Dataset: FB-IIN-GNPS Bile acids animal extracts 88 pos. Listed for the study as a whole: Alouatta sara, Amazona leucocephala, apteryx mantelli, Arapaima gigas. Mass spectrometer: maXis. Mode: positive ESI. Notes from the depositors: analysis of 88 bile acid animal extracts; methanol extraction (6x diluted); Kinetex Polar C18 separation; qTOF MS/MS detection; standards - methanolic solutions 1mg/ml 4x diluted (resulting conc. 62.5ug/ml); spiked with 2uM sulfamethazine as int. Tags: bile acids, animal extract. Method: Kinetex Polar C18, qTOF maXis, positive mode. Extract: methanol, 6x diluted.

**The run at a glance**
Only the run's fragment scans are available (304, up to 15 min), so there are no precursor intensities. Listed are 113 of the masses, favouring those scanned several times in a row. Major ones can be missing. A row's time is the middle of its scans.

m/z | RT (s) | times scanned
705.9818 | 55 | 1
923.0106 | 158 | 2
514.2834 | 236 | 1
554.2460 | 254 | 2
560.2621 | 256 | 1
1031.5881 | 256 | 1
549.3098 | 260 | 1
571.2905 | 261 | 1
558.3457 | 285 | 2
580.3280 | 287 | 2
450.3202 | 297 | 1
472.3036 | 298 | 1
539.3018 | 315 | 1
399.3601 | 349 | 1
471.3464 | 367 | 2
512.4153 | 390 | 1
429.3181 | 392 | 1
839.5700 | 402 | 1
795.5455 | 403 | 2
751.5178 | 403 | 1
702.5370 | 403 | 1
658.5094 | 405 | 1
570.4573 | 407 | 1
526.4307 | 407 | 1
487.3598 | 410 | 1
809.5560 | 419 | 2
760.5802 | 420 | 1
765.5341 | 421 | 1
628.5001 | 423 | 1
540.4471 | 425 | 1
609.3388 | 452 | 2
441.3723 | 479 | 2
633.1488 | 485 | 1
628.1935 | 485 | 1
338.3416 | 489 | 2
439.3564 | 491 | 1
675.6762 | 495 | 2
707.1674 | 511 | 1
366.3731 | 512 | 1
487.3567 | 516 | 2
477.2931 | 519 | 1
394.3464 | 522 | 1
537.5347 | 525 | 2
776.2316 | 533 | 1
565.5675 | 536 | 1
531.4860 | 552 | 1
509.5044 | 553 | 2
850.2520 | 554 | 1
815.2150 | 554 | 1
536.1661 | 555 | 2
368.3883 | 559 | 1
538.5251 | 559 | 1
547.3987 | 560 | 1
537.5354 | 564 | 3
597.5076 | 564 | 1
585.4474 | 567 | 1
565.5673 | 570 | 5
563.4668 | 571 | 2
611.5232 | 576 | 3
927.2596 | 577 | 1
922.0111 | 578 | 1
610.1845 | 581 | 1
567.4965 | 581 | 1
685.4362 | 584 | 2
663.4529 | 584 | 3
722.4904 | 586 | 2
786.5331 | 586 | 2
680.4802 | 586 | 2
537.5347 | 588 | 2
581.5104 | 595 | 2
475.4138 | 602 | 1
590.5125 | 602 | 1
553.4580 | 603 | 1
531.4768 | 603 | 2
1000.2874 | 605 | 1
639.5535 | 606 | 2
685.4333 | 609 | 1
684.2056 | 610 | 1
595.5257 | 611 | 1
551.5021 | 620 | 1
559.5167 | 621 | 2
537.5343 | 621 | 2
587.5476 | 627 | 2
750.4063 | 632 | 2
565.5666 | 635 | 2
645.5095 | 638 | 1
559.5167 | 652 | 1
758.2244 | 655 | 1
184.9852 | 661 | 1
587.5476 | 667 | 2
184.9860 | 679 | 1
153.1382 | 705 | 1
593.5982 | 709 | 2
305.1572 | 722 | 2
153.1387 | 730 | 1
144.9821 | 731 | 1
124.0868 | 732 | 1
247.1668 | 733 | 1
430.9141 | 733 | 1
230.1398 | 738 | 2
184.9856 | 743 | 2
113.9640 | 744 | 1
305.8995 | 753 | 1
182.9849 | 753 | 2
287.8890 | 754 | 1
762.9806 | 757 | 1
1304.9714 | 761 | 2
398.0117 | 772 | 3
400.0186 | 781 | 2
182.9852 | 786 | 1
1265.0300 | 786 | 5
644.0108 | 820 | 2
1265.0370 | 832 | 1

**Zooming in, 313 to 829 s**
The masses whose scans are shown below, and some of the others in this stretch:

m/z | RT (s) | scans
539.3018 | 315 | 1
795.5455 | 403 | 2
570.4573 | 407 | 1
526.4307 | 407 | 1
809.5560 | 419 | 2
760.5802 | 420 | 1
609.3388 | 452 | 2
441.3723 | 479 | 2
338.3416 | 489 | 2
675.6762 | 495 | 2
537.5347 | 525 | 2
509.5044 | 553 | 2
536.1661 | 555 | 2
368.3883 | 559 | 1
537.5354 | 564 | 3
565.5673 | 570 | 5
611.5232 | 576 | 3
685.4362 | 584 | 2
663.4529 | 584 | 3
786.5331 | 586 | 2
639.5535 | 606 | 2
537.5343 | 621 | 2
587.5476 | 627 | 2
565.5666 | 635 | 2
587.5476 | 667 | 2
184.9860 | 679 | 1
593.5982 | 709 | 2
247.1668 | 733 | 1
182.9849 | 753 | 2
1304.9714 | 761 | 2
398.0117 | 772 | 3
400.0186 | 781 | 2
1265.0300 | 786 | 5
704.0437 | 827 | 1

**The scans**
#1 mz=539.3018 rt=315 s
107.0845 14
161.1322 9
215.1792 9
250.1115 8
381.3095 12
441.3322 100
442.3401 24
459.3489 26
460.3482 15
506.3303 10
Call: Ion C27H48NaO7S+, likely [M+Na]+ of C27H48O7S; structure open. (p = 0.95). Likely class: Steroids and steroid derivatives.
Assigned peaks: m/z 442.3401 C27H47NaO3+• | m/z 441.3322 C27H46NaO3+ | m/z 215.1792 C16H23+ | m/z 161.1322 C12H17+

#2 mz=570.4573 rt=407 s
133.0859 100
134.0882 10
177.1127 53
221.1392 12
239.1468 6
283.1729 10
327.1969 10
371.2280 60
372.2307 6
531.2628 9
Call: Ion C29H64NO9+, likely [M+NH4]+ of C29H60O9; structure open. (p = 0.90).
Structure candidates for C29H60O9 [M+NH4]+, most likely first: CCCCCCCCCCCC(C)OCCOCCOCCOCCOCCOCCOCCOCCO 0.27 | CCCCCCCCCCCCCOCCOCCOCCOCCOCCOCCOCCOCCO 0.18 | not listed 0.55
Assigned peaks: m/z 371.2280 C16H35O9+ | m/z 221.1392 C10H21O5+ | m/z 177.1127 C8H17O4+ | m/z 133.0859 C6H13O3+

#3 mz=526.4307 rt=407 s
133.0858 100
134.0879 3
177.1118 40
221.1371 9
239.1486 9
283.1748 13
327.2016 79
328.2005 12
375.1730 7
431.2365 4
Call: Ion C27H60NO8+, likely [M+NH4]+ of C27H56O8; structure open. (p = 0.98).
Structure candidates for C27H56O8 [M+NH4]+, most likely first: CCCCCCCCCCCCCOCCOCCOCCOCCOCCOCCOCCO 0.17 | CCCCCCCCCCCC(C)OCCOCCOCCOCCOCCOCCOCCO (in silico) 0.09 | not listed 0.74
Assigned peaks: m/z 327.2016 C14H31O8+ | m/z 283.1748 C12H27O7+ | m/z 239.1486 C10H23O6+

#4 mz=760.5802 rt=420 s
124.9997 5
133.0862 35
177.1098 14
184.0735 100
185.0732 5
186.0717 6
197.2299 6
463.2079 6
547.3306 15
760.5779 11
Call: Fragments are those of a phosphatidylcholine. Mass fits PC 34:1, C42H82NO8P, as [M+H]+.
Assigned peaks: m/z 760.5779 C42H83NO8P+ (precursor) | m/z 184.0735 C5H15NO4P+ | m/z 124.9997 C2H6O4P+

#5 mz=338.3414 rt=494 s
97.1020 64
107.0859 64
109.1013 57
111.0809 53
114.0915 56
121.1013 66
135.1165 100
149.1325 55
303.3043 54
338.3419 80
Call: [M+H]+ of FA 22:1 amide, C22H43NO; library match, given at the level the spectrum supports. The chain is known only by its carbons and double bonds.
Assigned peaks: m/z 338.3419 C22H44NO+ (precursor) | m/z 303.3043 C22H39+ | m/z 149.1325 C11H17+ | m/z 135.1165 C10H15+ | m/z 121.1013 C9H13+ | m/z 114.0915 C6H12NO+ | m/z 109.1013 C8H13+ | m/z 107.0859 C8H11+ | m/z 97.1020 C7H13+

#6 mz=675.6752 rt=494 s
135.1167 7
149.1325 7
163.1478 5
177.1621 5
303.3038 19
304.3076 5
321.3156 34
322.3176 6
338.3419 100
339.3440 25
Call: Ion formula C44H87N2O2+; adduct and structure open. (p = 0.99). Likely class: Fatty Acyls.
Assigned peaks: m/z 338.3419 C22H44NO+ | m/z 321.3156 C22H41O+ | m/z 303.3038 C22H39+ | m/z 163.1478 C12H19+ | m/z 149.1325 C11H17+ | m/z 135.1167 C10H15+

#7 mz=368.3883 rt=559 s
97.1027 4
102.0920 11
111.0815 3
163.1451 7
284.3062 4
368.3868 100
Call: Ion formula C24H50NO+; adduct and structure open. (p = 0.93).
Assigned peaks: m/z 368.3868 C24H50NO+ (precursor) | m/z 111.0815 C7H11O+ | m/z 102.0920 C5H12NO+

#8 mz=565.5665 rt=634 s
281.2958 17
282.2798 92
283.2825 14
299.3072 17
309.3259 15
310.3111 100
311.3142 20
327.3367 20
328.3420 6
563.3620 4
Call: Likely N-[2-(hexadecanoylamino)ethyl]octadecanamide, CCCCCCCCCCCCCCCCCC(=O)NCCNC(=O)CCCCCCCCCCCCCCC or a close isomer (C36H72N2O2, [M+H]+). (p = 0.73).
Assigned peaks: m/z 327.3367 C20H43N2O+ | m/z 310.3111 C20H40NO+ | m/z 309.3259 C20H41N2+ | m/z 299.3072 C18H39N2O+ | m/z 282.2798 C18H36NO+ | m/z 281.2958 C18H37N2+

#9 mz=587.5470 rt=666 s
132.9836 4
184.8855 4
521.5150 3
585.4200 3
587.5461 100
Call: Likely inorganic or metal-containing ion. (p = 0.65)

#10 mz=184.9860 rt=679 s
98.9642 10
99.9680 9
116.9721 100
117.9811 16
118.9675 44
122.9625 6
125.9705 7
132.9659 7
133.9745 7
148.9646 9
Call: Likely inorganic or metal-containing ion. (p = 0.80)

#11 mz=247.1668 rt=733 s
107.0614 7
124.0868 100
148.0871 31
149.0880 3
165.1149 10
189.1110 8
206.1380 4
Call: Ion formula C12H19N6+; adduct and structure open. Another ion of the same compound would help confirm this. (p = 0.96).
Assigned peaks: m/z 148.0871 C8H10N3+ | m/z 124.0868 C6H10N3+ | m/z 107.0614 C6H7N2+

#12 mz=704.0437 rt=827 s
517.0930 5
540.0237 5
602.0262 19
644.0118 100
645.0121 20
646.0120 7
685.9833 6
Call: C19H22ClF3N3O20+ fits the precursor's mass; [M+H]+ of C19H21ClF3N3O20. Structure not assigned.
Assigned peaks: m/z 645.0121 C16H18ClF2N3O20+• | m/z 644.0118 C18H18ClF3NO19+ | m/z 602.0262 C19H15F3NO18+

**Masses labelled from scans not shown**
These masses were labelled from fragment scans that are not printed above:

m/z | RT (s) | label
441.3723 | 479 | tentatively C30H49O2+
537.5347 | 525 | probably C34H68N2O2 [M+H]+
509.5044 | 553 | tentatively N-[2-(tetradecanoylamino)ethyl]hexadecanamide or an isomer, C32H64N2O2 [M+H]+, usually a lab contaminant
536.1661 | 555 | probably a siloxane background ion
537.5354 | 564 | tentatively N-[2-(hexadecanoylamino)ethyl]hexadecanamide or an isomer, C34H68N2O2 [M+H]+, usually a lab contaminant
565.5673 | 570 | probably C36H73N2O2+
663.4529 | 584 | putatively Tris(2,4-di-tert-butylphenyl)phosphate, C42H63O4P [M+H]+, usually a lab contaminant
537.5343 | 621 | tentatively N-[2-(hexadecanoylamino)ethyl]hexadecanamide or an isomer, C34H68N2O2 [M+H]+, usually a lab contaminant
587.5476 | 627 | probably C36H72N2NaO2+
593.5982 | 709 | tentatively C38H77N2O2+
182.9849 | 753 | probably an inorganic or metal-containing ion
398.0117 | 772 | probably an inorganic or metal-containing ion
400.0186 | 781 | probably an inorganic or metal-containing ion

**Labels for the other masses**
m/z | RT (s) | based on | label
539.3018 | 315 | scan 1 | probably C27H48O7S [M+Na]+
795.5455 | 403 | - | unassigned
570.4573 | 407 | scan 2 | probably C29H60O9 [M+NH4]+
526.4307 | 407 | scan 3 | probably C27H56O8 [M+NH4]+
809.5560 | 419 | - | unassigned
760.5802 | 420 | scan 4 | PC 34:1, C42H82NO8P [M+H]+
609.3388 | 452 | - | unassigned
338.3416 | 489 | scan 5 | putatively FA 22:1 amide, C22H43NO [M+H]+, usually a lab contaminant
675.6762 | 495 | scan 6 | C44H87N2O2+
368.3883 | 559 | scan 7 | C24H50NO+
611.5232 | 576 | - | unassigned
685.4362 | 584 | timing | probably [M+Na]+ of the molecule that gives 663.4529 (putatively Tris(2,4-di-tert-butylphenyl)phosphate), usually a lab contaminant
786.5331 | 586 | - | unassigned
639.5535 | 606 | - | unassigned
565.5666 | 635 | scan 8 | likely N-[2-(hexadecanoylamino)ethyl]octadecanamide or an isomer, C36H72N2O2 [M+H]+, usually a lab contaminant
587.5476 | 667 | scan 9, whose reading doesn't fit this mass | unassigned
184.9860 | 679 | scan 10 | probably an inorganic or metal-containing ion
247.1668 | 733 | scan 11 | probably C12H19N6+
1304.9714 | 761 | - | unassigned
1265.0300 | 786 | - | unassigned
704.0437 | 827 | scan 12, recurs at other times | probably C19H21ClF3N3O20 [M+H]+ (perhaps background, or a peak's tail)

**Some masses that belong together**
- At 584 s, 2 masses probably come from one molecule, putatively Tris(2,4-di-tert-butylphenyl)phosphate (C42H63O4P), usually a lab contaminant: 663.4529 [M+H]+ and 685.4362 [M+Na]+.